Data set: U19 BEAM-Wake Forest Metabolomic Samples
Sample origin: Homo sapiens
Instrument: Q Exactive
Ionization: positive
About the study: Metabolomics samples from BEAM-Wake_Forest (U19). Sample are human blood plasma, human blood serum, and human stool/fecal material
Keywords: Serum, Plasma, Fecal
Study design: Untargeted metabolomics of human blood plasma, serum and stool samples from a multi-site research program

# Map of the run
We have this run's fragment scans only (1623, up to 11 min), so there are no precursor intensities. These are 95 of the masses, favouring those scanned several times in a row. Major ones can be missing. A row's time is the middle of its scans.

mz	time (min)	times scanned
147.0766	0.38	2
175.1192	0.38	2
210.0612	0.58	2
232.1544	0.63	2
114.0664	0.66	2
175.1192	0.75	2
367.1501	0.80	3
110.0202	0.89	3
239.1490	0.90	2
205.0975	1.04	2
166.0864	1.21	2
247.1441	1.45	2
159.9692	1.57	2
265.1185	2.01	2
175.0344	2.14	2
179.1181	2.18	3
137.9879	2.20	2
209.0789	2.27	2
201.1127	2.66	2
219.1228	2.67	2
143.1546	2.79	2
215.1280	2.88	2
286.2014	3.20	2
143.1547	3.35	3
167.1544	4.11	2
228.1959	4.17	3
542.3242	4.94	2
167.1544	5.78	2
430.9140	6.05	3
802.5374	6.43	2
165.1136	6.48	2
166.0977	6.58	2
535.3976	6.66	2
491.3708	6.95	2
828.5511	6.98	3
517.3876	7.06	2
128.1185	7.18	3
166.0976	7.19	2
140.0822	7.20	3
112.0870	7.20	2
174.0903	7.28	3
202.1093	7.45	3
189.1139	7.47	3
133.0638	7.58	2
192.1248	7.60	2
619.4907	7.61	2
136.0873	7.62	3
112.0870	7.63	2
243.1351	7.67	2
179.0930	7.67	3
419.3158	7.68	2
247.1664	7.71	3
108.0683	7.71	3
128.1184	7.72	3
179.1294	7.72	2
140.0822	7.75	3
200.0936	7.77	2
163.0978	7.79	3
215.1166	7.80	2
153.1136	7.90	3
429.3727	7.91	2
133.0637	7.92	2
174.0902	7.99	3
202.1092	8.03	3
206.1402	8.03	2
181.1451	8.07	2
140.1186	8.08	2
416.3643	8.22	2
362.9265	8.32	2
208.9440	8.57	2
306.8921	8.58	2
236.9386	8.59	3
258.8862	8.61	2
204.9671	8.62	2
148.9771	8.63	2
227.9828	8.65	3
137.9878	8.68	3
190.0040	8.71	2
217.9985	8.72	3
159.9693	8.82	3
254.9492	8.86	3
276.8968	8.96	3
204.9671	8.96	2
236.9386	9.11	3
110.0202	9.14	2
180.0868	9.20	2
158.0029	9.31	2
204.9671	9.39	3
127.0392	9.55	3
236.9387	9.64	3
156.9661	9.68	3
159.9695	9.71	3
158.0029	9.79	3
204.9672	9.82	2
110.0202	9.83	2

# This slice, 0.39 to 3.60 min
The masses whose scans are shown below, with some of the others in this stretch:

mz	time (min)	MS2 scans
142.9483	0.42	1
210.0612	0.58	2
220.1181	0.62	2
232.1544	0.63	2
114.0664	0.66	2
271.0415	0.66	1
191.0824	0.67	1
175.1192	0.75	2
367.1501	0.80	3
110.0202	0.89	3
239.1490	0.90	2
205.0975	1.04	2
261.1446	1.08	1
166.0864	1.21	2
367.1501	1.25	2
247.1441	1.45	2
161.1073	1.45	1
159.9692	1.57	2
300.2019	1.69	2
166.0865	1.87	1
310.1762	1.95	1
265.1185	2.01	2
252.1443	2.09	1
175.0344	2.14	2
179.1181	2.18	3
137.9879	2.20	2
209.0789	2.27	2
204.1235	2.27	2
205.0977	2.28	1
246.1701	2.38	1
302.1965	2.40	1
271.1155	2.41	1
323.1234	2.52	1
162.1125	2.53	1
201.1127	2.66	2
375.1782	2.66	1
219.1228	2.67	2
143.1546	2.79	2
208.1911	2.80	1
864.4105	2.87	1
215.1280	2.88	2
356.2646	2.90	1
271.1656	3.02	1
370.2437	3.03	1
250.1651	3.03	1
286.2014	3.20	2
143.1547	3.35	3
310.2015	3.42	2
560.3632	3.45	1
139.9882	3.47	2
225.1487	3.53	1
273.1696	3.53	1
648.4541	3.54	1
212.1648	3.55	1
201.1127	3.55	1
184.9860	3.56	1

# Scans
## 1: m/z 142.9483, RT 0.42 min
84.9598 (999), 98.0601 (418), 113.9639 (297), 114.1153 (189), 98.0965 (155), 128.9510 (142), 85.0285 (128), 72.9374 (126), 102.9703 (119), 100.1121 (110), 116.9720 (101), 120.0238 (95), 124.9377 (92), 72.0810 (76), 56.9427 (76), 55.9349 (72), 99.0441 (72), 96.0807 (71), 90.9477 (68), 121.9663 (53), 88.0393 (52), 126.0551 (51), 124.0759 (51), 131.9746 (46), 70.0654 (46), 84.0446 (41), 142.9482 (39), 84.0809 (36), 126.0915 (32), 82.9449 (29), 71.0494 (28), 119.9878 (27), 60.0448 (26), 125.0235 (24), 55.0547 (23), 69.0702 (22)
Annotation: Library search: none. No formula scored well.

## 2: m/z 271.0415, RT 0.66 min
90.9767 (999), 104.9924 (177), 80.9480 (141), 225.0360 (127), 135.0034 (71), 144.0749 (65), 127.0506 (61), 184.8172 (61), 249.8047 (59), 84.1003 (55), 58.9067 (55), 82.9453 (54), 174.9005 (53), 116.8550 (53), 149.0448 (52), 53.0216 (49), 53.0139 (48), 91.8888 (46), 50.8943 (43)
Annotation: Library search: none. No formula scored well. Mass differences fit CH2O2 to 225.0360. Small ions: 149.0448 C5H9O5+.

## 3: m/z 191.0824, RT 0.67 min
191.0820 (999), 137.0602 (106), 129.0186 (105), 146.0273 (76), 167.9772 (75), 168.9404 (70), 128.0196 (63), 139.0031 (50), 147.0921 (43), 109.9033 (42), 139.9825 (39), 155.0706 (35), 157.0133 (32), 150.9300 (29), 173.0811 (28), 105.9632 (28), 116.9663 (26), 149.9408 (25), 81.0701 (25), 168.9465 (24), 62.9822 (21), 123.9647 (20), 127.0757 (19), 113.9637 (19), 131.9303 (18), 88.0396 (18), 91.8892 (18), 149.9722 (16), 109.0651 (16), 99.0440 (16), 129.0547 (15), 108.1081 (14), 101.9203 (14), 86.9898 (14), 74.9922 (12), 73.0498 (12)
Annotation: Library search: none. No formula scored well. Mass differences fit CO2 to 147.0921. Small ions: 147.0921 C9H11N2+, 137.0602 C8H9O2+, 127.0757 C7H11O2+, 109.0651 C7H9O+, 99.0440 C5H7O2+, 81.0701 C6H9+.

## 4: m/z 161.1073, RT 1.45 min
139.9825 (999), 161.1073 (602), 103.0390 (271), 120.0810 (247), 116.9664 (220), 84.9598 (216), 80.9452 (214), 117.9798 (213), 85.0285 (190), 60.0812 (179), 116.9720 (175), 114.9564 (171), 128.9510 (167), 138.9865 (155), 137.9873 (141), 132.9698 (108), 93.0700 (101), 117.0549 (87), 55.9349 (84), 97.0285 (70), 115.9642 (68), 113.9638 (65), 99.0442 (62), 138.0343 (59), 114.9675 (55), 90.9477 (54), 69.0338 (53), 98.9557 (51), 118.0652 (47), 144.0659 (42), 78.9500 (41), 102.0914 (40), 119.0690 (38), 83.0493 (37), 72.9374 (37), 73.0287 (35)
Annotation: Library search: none. No formula scored well. Small ions: 120.0810 C8H10N+, 93.0700 C7H9+, 60.0812 C3H10N+. Possible markers: 120.0810 (phenylalanine immonium).

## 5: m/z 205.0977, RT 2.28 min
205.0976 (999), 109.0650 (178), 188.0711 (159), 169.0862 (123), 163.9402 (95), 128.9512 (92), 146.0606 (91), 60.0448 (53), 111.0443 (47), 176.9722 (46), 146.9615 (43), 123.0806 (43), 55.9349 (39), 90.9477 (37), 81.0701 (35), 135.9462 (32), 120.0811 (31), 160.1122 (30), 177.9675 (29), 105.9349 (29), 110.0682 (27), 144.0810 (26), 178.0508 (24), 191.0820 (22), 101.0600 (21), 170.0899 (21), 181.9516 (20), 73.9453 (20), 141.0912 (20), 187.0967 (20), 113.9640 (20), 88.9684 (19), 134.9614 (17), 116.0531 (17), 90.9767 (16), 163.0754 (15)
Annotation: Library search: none. No formula scored well. Mass differences fit NH3 to 188.0711. Small ions: 144.0810 C10H10N+, 141.0912 C8H13O2+, 123.0806 C8H11O+, 120.0811 C8H10N+, 111.0443 C6H7O2+, 109.0650 C7H9O+, 101.0600 C5H9O2+, 81.0701 C6H9+, 60.0448 C2H6NO+. Possible markers: 120.0811 (phenylalanine immonium).

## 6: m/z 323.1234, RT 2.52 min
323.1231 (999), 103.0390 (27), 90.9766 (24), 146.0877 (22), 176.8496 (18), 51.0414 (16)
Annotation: Tentative composition C15H19N2O6+. This scan alone may not settle the call.

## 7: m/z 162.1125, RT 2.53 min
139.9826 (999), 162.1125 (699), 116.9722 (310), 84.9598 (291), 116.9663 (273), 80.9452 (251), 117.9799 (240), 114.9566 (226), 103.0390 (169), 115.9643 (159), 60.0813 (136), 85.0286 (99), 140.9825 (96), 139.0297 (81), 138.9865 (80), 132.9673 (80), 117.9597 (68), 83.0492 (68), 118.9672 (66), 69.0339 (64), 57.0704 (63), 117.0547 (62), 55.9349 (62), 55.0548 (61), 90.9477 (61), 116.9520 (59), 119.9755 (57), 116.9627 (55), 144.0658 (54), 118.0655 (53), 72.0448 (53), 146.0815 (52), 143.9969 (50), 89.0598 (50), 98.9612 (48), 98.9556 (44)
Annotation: Tentative composition C7H16NO3+. Much of the strong signal is not assigned to this ion.

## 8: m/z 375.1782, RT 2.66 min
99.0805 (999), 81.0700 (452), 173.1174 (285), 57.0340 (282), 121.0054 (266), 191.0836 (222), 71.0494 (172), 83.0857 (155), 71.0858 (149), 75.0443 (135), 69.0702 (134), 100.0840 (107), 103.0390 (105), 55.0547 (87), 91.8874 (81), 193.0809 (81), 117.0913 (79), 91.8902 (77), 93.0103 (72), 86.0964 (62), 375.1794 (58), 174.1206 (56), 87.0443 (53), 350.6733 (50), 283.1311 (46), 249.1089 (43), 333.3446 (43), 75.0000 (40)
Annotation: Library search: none. Tentative formulas, best first: C14H32O9P+ 0.31; C19H28NaO6+ 0.10. Small ions: 173.1174 C9H17O3+, 117.0913 C6H13O2+, 103.0390 C4H7O3+, 99.0805 C6H11O+, 87.0443 C4H7O2+, 86.0964 C5H12N+, 83.0857 C6H11+, 81.0700 C6H9+, 75.0443 C3H7O2+, 71.0858 C5H11+, 71.0494 C4H7O+, 69.0702 C5H9+, 57.0340 C3H5O+, 55.0547 C4H7+.

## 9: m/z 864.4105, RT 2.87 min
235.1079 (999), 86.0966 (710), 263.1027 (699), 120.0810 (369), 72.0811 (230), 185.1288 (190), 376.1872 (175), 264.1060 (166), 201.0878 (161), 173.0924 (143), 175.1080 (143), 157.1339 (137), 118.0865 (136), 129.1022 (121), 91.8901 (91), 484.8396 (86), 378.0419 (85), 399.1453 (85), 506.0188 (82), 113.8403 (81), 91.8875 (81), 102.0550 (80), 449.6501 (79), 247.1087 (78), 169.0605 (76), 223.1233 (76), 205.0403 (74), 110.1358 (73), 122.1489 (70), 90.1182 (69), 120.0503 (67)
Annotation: Ion C38H58N9O14+, likely [M+H]+ of C38H57N9O14; structure open.
Candidates for C38H57N9O14 [M+H]+, with the chance of each:
- CC(C)CC(NC(=O)C(Cc1ccccc1)NC(=O)C(N)CC(=O)O)C(=O)NC(C)C(=O)NC(CCC(=O)O)C(=O)NCC(=O)NCC(=O)NCC(=O)NC(C(=O)O)C(C)C (in silico): 0.17
- not listed: 0.83
Peak assignments:
- 376.1872: C19H26N3O5+
- 263.1027: C13H15N2O4+
- 247.1087: C13H15N2O3+
- 235.1079: C12H15N2O3+
- 223.1233: C15H15N2+
- 185.1288: C9H17N2O2+
- 175.1080: C7H15N2O3+
- 173.0924: C7H13N2O3+
- 169.0605: C7H9N2O3+
- 157.1339: C8H17N2O+
- 129.1022: C6H13N2O+
- 120.0810: C8H10N+
- 118.0865: C5H12NO2+
- 102.0550: C4H8NO2+
- 86.0966: C5H12N+
- 72.0811: C4H10N+

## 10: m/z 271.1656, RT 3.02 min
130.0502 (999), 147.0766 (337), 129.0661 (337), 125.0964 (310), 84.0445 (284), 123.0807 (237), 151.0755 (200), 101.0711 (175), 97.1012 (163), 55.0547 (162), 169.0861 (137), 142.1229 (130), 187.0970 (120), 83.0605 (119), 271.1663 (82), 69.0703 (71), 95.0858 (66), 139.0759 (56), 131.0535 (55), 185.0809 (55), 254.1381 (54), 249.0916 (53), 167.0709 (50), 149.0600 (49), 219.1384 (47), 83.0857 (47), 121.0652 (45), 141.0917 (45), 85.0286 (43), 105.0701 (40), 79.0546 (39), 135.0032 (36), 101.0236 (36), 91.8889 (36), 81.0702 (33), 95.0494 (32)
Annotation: A weak lead: FA 8:1 amide of glutamine, C13H22N2O4, [M+H]+.
Peak assignments:
- 271.1663: C13H23N2O4+ (precursor)
- 254.1381: C13H20NO4+ loss of NH3
- 187.0970: C9H15O4+ loss of C4H8N2
- 185.0809: C9H13O4+ loss of C4H10N2
- 169.0861: C9H13O3+
- 167.0709: C9H11O3+
- 151.0755: C9H11O2+
- 149.0600: C9H9O2+
- 147.0766: C5H11N2O3+
- 142.1229: C8H16NO+
- 141.0917: C8H13O2+
- 139.0759: C8H11O2+
- 130.0502: C5H8NO3+
- 129.0661: C5H9N2O2+
- 125.0964: C8H13O+
- 123.0807: C8H11O+
- 121.0652: C8H9O+
- 101.0711: C4H9N2O+
- 97.1012: C7H13+
- 95.0858: C7H11+
- 85.0286: C4H5O2+
- 84.0445: C4H6NO+
- 83.0857: C6H11+
- 83.0605: C4H7N2+
- 69.0703: C5H9+
- 55.0547: C4H7+

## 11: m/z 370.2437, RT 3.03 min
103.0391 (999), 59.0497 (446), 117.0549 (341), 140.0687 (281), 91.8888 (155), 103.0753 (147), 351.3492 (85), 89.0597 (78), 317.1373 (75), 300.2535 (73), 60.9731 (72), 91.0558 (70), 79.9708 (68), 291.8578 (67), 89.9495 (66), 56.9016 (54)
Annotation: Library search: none. Tentative formulas, best first: C16H36NO8+ 0.57. The first would be C16H32O8 as [M+NH4]+. Assuming C16H36NO8+: peaks explained: 117.0549 C5H9O3+, 103.0753 C5H11O2+, 103.0391 C4H7O3+, 89.0597 C4H9O2+, 59.0497 C3H7O+.

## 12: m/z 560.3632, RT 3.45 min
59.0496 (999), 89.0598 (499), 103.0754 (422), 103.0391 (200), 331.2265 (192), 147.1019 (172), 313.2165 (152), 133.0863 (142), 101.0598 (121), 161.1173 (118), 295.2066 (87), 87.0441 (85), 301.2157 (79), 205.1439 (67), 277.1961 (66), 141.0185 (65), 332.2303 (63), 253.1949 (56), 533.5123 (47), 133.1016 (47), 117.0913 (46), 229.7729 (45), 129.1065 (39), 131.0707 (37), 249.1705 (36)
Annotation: Ion C25H54NO12+, likely [M+NH4]+ of C25H50O12; structure open. Likely class: Carboxylic acids and derivatives. This scan alone may not settle the call.
Candidates for C25H50O12 [M+NH4]+, with the chance of each:
- COCCOCCOCCOCCOCCOCCOCCOCCOCCOCC(=O)OC(C)(C)C: 0.37
- CCCCOCCOCCOCCOCCOCCOCCOCCOCCOCCOCC(=O)OC: 0.05
- not listed: 0.58
Peak assignments:
- 301.2157: C20H29O2+
- 295.2066: C21H27O+
- 277.1961: C21H25+
- 253.1949: C19H25+
- 205.1439: C10H21O4+
- 161.1173: C8H17O3+
- 147.1019: C7H15O3+
- 141.0185: C6H5O4+
- 133.1016: C10H13+
- 133.0863: C6H13O3+
- 117.0913: C6H13O2+
- 103.0754: C5H11O2+
- 103.0391: C4H7O3+
- 101.0598: C5H9O2+
- 89.0598: C4H9O2+
- 87.0441: C4H7O2+
- 59.0496: C3H7O+

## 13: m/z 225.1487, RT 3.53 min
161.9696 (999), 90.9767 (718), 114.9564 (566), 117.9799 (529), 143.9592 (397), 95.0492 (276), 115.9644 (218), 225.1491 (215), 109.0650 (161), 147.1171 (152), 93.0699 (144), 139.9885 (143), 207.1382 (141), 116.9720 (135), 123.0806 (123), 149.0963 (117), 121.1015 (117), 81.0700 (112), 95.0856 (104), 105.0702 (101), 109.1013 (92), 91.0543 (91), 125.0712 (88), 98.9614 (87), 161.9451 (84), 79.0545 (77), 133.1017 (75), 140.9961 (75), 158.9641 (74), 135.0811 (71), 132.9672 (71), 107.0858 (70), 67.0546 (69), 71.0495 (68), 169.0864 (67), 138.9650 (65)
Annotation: The ion is C13H21O3+. This scan alone may not settle the call. Much of the strong signal is not assigned to this ion.

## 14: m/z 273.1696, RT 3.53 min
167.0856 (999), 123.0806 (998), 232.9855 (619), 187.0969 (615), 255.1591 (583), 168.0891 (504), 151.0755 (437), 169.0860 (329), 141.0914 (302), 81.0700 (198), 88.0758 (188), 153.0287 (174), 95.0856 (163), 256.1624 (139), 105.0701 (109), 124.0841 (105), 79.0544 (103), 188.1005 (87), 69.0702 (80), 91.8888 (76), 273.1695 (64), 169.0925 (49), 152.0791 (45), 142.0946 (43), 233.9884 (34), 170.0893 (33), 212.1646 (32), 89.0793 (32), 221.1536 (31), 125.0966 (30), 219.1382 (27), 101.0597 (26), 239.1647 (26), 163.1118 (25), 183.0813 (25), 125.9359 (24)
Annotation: Tentative composition C14H25O5+. This scan alone may not settle the call.
Peak assignments:
- 273.1695: C14H25O5+ (precursor)
- 255.1591: C14H23O4+ loss of H2O
- 187.0969: C9H15O4+ loss of C5H10O
- 169.0860: C9H13O3+
- 141.0914: C8H13O2+
- 123.0806: C8H11O+
- 105.0701: C8H9+
- 95.0856: C7H11+
- 81.0700: C6H9+
- 79.0544: C6H7+
- 69.0702: C5H9+

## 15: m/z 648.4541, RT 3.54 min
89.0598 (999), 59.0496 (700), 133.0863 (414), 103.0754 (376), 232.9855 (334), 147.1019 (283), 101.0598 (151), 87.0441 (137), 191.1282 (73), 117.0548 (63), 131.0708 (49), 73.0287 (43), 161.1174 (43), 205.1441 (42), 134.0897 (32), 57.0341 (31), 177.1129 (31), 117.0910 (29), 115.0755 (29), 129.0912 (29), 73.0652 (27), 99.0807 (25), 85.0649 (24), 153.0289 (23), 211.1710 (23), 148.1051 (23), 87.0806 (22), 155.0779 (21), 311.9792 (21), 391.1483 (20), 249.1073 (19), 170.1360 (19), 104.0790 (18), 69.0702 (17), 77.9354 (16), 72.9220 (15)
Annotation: Ion C30H66NO13+, likely [M+NH4]+ of C30H62O13; structure open. Likely class: Organooxygen compounds.
Peak assignments:
- 205.1441: C10H21O4+
- 191.1282: C9H19O4+
- 161.1174: C8H17O3+
- 147.1019: C7H15O3+
- 133.0863: C6H13O3+
- 131.0708: C6H11O3+
- 117.0548: C5H9O3+
- 103.0754: C5H11O2+
- 101.0598: C5H9O2+
- 89.0598: C4H9O2+
- 87.0441: C4H7O2+
- 73.0287: C3H5O2+
- 59.0496: C3H7O+

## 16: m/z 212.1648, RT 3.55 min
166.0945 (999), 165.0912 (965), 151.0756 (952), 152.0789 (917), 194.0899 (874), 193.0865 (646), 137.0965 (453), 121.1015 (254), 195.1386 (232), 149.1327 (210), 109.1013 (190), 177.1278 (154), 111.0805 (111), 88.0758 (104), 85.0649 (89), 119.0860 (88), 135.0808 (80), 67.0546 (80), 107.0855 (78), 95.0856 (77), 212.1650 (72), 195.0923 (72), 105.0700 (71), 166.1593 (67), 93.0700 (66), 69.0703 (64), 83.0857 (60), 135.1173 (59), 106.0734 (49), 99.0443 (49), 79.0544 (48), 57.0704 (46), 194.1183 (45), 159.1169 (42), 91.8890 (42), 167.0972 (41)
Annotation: Ion C12H22NO2+, likely [M+NH4]+ of C12H18O2; structure open. Much of the strong signal is not assigned to this ion.

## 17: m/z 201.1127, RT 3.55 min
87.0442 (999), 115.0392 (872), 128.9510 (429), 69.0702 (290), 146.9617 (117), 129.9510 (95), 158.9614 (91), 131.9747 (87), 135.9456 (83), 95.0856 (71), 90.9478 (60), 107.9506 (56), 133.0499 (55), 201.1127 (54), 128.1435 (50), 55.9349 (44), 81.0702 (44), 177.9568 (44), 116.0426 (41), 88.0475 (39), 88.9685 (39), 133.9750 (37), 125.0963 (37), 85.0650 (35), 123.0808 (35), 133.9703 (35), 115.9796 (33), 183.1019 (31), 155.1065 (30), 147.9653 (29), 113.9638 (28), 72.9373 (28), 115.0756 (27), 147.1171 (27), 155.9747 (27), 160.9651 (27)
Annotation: Tentative composition C10H17O4+.
Candidates for C10H16O4 [M+H]+, with the chance of each:
- 1,7-dioxacyclododecane-2,6-dione, O=C1CCCC(=O)OCCCCCO1: 0.17
- not listed: 0.83
Peak assignments:
- 201.1127: C10H17O4+ (precursor)
- 133.0499: C5H9O4+ loss of C5H8
- 115.0392: C5H7O3+ loss of C5H10O
- 95.0856: C7H11+
- 87.0442: C4H7O2+
- 81.0702: C6H9+
- 69.0702: C5H9+

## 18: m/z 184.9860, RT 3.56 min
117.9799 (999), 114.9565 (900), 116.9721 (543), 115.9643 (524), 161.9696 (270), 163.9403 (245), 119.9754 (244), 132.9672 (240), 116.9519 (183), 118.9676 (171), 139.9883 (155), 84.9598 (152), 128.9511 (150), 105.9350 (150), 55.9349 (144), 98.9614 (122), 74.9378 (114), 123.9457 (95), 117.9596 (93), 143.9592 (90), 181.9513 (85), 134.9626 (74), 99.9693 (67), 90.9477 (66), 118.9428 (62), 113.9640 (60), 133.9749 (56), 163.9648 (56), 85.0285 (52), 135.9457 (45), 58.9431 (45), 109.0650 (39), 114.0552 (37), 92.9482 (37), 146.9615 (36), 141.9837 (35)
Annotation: Likely inorganic or metal-containing ion.

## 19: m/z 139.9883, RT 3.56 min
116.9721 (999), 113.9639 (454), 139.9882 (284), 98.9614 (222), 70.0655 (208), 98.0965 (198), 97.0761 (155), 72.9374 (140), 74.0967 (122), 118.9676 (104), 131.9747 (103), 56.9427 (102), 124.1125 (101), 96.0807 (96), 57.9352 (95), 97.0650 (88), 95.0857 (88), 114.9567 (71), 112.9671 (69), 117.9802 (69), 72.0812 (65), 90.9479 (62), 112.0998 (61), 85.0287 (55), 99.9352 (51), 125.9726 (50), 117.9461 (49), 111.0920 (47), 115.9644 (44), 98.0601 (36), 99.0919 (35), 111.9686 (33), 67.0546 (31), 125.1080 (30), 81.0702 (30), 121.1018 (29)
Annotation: Likely inorganic or metal-containing ion.

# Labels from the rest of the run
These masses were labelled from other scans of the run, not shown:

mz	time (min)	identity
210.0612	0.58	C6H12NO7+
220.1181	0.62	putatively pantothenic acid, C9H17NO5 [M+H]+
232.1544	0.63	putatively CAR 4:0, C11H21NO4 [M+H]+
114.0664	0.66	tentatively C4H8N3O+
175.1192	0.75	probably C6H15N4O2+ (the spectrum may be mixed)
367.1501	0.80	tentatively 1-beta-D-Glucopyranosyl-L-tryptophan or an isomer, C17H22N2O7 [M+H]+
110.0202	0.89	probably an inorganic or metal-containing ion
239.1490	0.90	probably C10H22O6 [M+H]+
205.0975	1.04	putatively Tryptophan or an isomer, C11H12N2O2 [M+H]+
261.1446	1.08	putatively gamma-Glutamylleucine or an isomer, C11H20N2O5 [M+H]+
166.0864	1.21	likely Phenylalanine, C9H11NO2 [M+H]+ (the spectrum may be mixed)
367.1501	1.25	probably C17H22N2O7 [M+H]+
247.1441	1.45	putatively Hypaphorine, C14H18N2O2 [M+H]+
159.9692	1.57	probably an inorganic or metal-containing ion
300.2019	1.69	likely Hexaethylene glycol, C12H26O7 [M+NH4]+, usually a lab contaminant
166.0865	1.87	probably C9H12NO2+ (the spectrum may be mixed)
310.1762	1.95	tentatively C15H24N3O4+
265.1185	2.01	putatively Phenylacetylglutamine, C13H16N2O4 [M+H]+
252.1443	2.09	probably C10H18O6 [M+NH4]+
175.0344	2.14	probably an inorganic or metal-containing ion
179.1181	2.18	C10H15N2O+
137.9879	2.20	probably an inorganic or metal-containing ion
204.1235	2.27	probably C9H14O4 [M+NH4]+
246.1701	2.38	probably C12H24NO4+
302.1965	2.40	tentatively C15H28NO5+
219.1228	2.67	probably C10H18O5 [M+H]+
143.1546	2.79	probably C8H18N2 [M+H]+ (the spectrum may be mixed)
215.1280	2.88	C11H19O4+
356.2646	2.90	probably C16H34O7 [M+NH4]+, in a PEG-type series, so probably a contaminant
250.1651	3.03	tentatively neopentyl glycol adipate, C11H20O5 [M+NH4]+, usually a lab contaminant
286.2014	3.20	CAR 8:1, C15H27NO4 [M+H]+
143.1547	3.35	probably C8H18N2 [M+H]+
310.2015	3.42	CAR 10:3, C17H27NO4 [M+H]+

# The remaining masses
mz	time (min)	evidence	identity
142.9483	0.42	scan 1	no label
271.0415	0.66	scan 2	no label
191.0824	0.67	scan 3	no label
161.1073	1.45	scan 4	no label
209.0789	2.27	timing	probably [M+Na]+ of the molecule that gives 204.1235 (C9H14O4)
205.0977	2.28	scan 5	no label
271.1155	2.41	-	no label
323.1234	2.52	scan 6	tentatively C15H19N2O6+
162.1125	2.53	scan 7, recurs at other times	tentatively C7H16NO3+ (the spectrum may be mixed) (perhaps background, or a peak's tail)
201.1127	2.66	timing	probably [M+H-H2O]+ of the molecule that gives 219.1228 (C10H18O5)
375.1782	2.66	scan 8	no label
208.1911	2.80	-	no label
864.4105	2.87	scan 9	probably C38H57N9O14 [M+H]+
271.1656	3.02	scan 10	tentatively FA 8:1 amide of glutamine, C13H22N2O4 [M+H]+
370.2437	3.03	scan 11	no label
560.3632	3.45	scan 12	probably C25H50O12 [M+NH4]+
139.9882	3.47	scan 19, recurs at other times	probably an inorganic or metal-containing ion (perhaps background, or a peak's tail)
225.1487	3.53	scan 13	probably C13H21O3+ (the spectrum may be mixed)
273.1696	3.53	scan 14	tentatively C14H25O5+
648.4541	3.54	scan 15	probably C30H62O13 [M+NH4]+, in a PEG-type series, so probably a contaminant
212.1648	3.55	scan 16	probably C12H18O2 [M+NH4]+ (the spectrum may be mixed)
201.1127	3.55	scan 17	tentatively C10H17O4+
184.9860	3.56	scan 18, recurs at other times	probably an inorganic or metal-containing ion (perhaps background, or a peak's tail)

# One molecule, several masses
- At 2.27 min, 2 masses probably come from one molecule, C9H14O4: 204.1235 [M+NH4]+ and 209.0789 [M+Na]+.
- At 2.67 min, 2 masses probably come from one molecule, C10H18O5: 219.1228 [M+H]+ and 201.1127 [M+H-H2O]+.